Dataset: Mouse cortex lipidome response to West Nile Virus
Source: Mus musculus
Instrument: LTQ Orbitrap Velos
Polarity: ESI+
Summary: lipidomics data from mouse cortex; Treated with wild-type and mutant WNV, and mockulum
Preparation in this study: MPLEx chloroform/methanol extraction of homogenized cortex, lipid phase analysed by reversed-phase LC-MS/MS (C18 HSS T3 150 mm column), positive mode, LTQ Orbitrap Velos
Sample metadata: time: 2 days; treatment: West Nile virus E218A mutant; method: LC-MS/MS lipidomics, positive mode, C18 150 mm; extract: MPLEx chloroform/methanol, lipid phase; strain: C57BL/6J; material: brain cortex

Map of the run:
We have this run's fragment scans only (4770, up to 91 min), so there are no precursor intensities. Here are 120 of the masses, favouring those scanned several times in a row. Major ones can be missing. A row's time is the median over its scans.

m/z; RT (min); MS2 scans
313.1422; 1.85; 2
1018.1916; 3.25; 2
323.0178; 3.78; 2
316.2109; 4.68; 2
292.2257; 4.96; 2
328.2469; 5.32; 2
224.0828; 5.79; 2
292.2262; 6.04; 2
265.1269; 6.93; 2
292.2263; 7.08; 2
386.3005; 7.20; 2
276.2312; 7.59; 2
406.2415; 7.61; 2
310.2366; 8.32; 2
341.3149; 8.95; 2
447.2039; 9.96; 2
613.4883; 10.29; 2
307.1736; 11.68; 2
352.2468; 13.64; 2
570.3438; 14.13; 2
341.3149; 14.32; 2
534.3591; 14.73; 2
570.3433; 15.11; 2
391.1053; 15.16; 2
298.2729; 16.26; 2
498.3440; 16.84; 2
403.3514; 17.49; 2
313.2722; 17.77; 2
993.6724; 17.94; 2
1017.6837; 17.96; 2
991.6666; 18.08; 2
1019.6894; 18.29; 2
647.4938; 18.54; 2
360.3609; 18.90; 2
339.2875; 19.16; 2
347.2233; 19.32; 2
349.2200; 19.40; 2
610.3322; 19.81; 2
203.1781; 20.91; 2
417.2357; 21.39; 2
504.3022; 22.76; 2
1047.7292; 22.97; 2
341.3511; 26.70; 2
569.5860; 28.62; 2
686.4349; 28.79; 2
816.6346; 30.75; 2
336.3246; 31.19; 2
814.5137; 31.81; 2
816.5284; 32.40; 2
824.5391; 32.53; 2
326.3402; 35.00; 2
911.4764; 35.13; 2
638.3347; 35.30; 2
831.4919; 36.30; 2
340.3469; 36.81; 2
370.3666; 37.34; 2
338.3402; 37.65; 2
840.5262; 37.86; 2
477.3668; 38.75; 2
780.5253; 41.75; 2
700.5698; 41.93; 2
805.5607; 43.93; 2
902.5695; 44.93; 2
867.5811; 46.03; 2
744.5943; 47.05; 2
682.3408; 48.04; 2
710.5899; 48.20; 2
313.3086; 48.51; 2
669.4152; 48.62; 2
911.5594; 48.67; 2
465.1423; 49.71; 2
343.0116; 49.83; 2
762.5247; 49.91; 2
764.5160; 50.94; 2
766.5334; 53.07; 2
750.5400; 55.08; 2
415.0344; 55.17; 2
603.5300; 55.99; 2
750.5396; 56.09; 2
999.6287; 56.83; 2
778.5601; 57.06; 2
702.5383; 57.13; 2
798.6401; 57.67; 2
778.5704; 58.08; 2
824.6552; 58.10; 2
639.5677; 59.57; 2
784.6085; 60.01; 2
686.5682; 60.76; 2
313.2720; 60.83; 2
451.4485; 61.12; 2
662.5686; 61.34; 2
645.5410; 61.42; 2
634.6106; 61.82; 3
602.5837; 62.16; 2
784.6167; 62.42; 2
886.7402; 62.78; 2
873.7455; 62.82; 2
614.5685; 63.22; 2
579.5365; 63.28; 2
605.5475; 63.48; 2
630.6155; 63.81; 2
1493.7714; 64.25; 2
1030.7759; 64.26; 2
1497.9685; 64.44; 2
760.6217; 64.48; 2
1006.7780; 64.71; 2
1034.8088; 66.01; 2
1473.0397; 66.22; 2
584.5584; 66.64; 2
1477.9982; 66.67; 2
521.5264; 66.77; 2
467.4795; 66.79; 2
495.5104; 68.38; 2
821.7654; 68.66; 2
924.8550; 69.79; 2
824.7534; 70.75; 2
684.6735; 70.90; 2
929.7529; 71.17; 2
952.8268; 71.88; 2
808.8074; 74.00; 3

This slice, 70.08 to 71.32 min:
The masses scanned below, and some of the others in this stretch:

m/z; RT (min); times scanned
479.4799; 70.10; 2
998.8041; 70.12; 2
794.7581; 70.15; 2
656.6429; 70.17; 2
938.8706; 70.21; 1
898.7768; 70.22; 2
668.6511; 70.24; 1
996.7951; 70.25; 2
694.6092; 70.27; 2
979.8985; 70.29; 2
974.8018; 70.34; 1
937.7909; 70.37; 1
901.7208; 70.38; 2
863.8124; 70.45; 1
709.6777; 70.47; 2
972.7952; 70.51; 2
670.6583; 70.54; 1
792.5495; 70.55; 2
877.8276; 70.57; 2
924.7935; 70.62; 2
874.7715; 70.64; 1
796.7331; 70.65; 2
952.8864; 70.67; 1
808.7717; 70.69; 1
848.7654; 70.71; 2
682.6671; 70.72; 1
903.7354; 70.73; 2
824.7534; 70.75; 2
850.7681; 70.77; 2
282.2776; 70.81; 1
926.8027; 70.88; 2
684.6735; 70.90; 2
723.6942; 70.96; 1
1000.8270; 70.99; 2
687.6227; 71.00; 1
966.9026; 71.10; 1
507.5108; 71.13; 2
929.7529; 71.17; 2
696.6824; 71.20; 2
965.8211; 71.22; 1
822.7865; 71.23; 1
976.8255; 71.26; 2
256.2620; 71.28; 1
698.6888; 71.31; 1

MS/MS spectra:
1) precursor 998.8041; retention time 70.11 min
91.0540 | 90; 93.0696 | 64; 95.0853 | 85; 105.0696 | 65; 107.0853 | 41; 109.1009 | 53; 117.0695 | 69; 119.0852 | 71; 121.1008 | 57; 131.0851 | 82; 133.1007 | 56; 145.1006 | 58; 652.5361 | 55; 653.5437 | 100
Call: Best ion formula, uncertain: C65H106NO6+. The selected precursor is its M+2 isotope peak.

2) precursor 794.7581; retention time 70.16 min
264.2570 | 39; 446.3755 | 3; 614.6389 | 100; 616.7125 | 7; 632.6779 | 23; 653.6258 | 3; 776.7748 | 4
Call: Best ion formula, uncertain: C50H100NO5+. A better scan would help confirm this.

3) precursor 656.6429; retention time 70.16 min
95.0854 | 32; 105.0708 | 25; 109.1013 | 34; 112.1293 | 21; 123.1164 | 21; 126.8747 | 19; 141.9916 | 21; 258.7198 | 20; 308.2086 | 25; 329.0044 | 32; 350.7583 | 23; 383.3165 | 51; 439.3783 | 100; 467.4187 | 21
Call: Best ion formula, uncertain: C41H84NO4+. The selected precursor is its M+2 isotope peak.

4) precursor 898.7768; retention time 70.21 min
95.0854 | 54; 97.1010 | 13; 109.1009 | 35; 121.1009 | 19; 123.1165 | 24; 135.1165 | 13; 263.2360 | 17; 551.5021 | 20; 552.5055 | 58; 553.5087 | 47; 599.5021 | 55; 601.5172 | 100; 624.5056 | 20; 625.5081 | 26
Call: Ion formula C57H104NO6+; adduct and structure open. Class: Glycerolipids.
Peak assignments: m/z 95.0854 C7H11+; m/z 97.1010 C7H13+; m/z 109.1009 C8H13+; m/z 121.1009 C9H13+; m/z 123.1165 C9H15+; m/z 135.1165 C10H15+; m/z 263.2360 C18H31O+; m/z 551.5021 C35H67O4+; m/z 599.5021 C39H67O4+; m/z 601.5172 C39H69O4+; m/z 625.5081 C40H67NO4+•

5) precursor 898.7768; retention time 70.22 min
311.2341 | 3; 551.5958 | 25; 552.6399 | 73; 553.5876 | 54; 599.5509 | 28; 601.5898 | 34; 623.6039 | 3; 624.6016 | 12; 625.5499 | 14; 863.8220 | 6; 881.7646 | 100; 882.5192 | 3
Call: Best ion formula, uncertain: C57H104NO6+. A better scan would help confirm this.

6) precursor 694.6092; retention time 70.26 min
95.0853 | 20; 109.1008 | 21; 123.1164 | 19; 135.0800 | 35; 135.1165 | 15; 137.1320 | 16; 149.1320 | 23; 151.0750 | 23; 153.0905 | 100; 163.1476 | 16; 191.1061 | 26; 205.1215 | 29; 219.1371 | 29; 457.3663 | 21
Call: C46H80NO3+; most likely C46H76O3 as [M+NH4]+. No structure assigned. Class: Prenol lipids.
Peak assignments: m/z 95.0853 C7H11+; m/z 109.1008 C8H13+; m/z 123.1164 C9H15+; m/z 135.0800 C9H11O+; m/z 135.1165 C10H15+; m/z 137.1320 C10H17+; m/z 149.1320 C11H17+; m/z 151.0750 C9H11O2+; m/z 153.0905 C9H13O2+; m/z 163.1476 C12H19+; m/z 191.1061 C12H15O2+; m/z 205.1215 C13H17O2+; m/z 219.1371 C14H19O2+; m/z 457.3663 C30H49O3+
Possible structures for C46H76O3 [M+NH4]+ (probability): 11% CCCCCCCCCCCCCCCCCC(=O)Oc1cc2c(c(C)c1C)OC(C)(CCC=C(C)CCC=C(C)CCC=C(C)C)CC2 (in silico); 89% other

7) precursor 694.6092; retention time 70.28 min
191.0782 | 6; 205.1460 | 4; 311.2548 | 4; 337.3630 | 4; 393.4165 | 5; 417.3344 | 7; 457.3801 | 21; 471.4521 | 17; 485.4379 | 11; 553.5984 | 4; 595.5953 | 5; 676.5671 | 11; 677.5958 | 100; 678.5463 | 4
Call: Ion formula C46H80NO3+; adduct and structure open. A better scan would help confirm this. Much of the strong signal is not assigned to this ion.

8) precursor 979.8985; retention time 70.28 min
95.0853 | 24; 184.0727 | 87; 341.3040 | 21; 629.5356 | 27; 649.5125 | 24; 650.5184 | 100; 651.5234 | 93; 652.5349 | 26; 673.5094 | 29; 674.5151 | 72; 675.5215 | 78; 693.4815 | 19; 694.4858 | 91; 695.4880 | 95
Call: Low-mass fragments fit 95.0853 C7H11+.

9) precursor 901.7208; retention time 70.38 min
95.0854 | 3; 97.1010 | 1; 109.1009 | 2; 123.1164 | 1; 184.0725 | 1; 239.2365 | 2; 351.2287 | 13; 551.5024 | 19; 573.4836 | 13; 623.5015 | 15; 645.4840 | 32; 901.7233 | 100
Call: Best ion formula, uncertain: C57H98NaO6+.
Peak assignments: m/z 95.0854 C7H11+; m/z 109.1009 C8H13+; m/z 239.2365 C16H31O+; m/z 351.2287 C22H32NaO2+; m/z 645.4840 C41H66NaO4+; m/z 901.7233 C57H98NaO6+ (precursor)

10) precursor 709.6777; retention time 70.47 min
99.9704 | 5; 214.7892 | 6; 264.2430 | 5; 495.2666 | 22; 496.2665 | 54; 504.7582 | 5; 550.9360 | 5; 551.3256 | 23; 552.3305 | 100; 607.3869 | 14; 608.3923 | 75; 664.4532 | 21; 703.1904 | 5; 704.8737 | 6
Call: Best ion formula, uncertain: C44H89N2O4+. This ion alone may not settle the call. Much of the strong signal is not assigned to this ion.

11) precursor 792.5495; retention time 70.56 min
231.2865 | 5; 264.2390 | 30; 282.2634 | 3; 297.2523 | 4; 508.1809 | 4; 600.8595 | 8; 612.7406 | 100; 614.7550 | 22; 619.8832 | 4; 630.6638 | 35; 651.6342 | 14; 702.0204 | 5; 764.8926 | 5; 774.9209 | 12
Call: Best ion formula, uncertain: C45H79NO8P+. Much of the strong signal is not assigned to this ion.

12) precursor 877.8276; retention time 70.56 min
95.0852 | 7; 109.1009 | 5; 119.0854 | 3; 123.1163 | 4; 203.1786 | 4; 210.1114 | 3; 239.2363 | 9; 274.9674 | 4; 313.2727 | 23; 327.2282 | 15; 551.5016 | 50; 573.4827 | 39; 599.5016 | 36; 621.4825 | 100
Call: Best ion formula, uncertain: C55H109N2O5+. This ion alone may not settle the call.

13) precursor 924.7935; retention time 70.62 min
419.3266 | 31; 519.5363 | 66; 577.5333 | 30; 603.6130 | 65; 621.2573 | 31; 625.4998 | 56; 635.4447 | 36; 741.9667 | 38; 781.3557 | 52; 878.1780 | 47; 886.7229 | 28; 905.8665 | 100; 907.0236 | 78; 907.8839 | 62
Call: Best ion formula, uncertain: C59H106NO6+. A better scan would help confirm this.

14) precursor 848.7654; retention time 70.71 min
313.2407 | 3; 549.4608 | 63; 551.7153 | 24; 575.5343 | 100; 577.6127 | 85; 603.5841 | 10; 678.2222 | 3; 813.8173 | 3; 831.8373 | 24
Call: Best ion formula, uncertain: C53H102NO6+.

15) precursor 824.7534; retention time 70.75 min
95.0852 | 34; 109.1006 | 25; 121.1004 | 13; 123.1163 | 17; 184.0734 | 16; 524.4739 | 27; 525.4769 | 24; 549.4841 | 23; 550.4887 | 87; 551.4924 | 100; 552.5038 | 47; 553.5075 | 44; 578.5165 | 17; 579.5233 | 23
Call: Low-mass fragments fit 123.1163 C9H15+, 121.1004 C9H13+, 109.1006 C8H13+, 95.0852 C7H11+.

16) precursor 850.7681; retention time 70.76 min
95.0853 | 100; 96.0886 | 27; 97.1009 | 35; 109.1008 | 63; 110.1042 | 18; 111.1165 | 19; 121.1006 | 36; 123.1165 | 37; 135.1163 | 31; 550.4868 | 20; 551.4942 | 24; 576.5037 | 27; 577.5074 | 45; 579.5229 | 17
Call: Best ion formula, uncertain: C53H102NO6+. The selected precursor is its M+2 isotope peak.

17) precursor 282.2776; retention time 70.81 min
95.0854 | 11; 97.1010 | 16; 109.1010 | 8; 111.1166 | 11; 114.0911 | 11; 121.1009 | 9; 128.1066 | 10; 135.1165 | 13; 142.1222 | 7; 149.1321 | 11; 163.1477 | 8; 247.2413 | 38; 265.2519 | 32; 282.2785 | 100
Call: A weak lead: FA 18:1 amide, C18H35NO, [M+H]+.
Peak assignments: m/z 95.0854 C7H11+; m/z 97.1010 C7H13+; m/z 109.1010 C8H13+; m/z 111.1166 C8H15+; m/z 114.0911 C6H12NO+; m/z 121.1009 C9H13+; m/z 128.1066 C7H14NO+; m/z 135.1165 C10H15+; m/z 142.1222 C8H16NO+; m/z 149.1321 C11H17+; m/z 247.2413 C18H31+ (loss of H2O + NH3); m/z 265.2519 C18H33O+ (loss of NH3); m/z 282.2785 C18H36NO+ (precursor)

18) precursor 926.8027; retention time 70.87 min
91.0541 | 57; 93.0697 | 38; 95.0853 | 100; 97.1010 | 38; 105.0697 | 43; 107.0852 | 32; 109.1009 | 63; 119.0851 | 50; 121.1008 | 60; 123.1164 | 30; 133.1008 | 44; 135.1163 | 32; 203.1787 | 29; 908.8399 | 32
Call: Best ion formula, uncertain: C59H106NO6+.

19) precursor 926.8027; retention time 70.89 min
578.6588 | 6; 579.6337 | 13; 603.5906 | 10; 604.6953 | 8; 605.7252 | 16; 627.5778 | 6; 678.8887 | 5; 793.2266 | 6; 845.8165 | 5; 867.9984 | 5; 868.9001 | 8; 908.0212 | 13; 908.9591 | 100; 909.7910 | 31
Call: Best ion formula, uncertain: C59H106NO6+. The selected precursor is its M+2 isotope peak.

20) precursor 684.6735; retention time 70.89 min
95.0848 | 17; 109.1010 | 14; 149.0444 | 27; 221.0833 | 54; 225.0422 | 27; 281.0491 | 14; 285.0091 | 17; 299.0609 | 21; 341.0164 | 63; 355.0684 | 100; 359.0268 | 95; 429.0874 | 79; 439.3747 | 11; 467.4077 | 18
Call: Low-mass fragments fit 109.1010 C8H13+, 95.0848 C7H11+.

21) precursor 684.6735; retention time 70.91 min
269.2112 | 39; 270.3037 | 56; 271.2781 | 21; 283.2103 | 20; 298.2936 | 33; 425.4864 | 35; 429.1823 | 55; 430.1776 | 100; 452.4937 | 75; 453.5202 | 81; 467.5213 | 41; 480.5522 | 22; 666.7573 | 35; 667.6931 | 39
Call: Likely siloxane background ion. A better scan would help confirm this.

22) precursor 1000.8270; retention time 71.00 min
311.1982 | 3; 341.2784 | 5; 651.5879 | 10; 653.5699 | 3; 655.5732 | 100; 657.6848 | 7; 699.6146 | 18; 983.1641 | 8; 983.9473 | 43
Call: Best ion formula, uncertain: C65H110NO6+. Class: Glycerolipids.
Peak assignments: m/z 699.6146 C45H81NO4+•

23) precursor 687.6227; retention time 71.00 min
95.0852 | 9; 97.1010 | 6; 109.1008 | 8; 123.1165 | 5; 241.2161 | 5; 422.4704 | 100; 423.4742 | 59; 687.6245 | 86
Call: Low-mass fragments fit 109.1008 C8H13+, 97.1010 C7H13+, 95.0852 C7H11+.

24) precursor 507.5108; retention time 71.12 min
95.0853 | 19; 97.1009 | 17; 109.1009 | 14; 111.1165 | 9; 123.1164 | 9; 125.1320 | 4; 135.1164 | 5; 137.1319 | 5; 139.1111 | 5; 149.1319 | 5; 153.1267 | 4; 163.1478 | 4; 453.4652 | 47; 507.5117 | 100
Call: Best ion formula, uncertain: C34H67O2+.
Peak assignments: m/z 95.0853 C7H11+; m/z 97.1009 C7H13+; m/z 109.1009 C8H13+; m/z 111.1165 C8H15+; m/z 123.1164 C9H15+; m/z 125.1320 C9H17+; m/z 135.1164 C10H15+; m/z 137.1319 C10H17+; m/z 139.1111 C9H15O+; m/z 149.1319 C11H17+; m/z 153.1267 C10H17O+; m/z 163.1478 C12H19+; m/z 453.4652 C30H61O2+ (loss of C4H6); m/z 507.5117 C34H67O2+ (precursor)

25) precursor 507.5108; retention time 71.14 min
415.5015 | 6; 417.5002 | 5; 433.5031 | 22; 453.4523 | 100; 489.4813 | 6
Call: Best ion formula, uncertain: C34H67O2+. A better scan would help confirm this. Much of the strong signal is not assigned to this ion.

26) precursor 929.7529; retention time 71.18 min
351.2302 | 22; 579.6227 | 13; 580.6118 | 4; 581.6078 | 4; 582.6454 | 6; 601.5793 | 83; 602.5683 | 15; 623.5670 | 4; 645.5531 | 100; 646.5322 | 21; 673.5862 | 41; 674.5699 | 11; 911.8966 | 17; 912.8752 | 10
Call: Ion formula C59H102NaO6+; adduct and structure open. A better scan would help confirm this.

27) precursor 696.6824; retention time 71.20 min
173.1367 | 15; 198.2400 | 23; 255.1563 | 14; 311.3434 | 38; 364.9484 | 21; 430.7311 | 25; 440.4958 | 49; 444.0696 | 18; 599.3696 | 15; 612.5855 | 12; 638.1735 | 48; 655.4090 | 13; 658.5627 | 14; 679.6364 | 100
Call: Best ion formula, uncertain: C44H90NO4+. A better scan would help confirm this.

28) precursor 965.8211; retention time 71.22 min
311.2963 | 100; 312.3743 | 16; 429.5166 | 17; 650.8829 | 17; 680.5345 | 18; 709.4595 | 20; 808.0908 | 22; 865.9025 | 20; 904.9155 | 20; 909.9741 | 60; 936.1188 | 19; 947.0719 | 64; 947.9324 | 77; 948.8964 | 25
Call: Best ion formula, uncertain: C61H109N2O6+. This ion alone may not settle the call.

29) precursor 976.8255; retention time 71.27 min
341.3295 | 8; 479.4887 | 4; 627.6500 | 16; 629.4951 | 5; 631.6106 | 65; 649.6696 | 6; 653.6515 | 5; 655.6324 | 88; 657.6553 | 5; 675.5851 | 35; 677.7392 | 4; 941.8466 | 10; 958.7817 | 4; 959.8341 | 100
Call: Best ion formula, uncertain: C63H110NO6+.

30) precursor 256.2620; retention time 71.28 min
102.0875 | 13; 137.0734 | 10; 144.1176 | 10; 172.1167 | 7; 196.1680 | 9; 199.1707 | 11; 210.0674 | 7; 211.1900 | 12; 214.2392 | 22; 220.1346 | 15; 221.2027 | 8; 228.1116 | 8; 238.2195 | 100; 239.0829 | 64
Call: Best ion formula, uncertain: C16H34NO+. A better scan would help confirm this. Much of the strong signal is not assigned to this ion.

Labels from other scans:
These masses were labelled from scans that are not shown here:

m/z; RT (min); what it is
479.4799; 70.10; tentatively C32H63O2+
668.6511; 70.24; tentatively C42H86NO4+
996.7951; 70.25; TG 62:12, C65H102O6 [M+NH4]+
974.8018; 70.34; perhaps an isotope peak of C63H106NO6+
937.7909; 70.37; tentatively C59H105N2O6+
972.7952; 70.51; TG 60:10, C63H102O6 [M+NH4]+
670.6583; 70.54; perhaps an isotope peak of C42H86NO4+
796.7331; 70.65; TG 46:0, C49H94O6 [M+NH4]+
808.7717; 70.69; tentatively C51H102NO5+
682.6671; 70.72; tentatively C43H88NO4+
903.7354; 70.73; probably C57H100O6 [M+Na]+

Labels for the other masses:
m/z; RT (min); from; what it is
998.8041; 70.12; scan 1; perhaps an isotope peak of C65H106NO6+
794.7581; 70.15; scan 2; tentatively C50H100NO5+
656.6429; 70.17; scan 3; perhaps an isotope peak of C41H84NO4+
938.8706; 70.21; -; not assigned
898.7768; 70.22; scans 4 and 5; C57H104NO6+
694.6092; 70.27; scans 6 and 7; probably C46H76O3 [M+NH4]+
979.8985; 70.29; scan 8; not assigned
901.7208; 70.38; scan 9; tentatively C57H98NaO6+
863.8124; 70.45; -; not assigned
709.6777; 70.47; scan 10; tentatively C44H89N2O4+ (the spectrum may be mixed)
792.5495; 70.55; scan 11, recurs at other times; tentatively C45H79NO8P+ (the spectrum may be mixed) (perhaps background, or a peak's tail)
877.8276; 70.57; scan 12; tentatively C55H109N2O5+
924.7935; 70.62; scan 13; tentatively C59H106NO6+
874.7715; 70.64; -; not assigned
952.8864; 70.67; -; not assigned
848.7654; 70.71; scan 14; tentatively C53H102NO6+
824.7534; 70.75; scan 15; not assigned
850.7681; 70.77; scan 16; perhaps an isotope peak of C53H102NO6+
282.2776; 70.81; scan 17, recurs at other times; tentatively FA 18:1 amide, C18H35NO [M+H]+, usually a lab contaminant (perhaps background, or a peak's tail)
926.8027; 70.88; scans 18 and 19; perhaps an isotope peak of C59H106NO6+
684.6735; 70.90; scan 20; not assigned
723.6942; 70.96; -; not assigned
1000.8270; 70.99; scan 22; tentatively C65H110NO6+
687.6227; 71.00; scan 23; not assigned
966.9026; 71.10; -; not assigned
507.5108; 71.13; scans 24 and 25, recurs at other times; tentatively C34H67O2+ (perhaps background, or a peak's tail)
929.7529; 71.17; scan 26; probably C59H102NaO6+
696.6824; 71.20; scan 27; tentatively C44H90NO4+
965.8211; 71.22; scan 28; tentatively C61H109N2O6+
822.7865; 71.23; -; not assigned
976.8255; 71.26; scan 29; tentatively C63H110NO6+
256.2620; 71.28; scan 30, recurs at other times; tentatively C16H34NO+ (the spectrum may be mixed) (perhaps background, or a peak's tail)
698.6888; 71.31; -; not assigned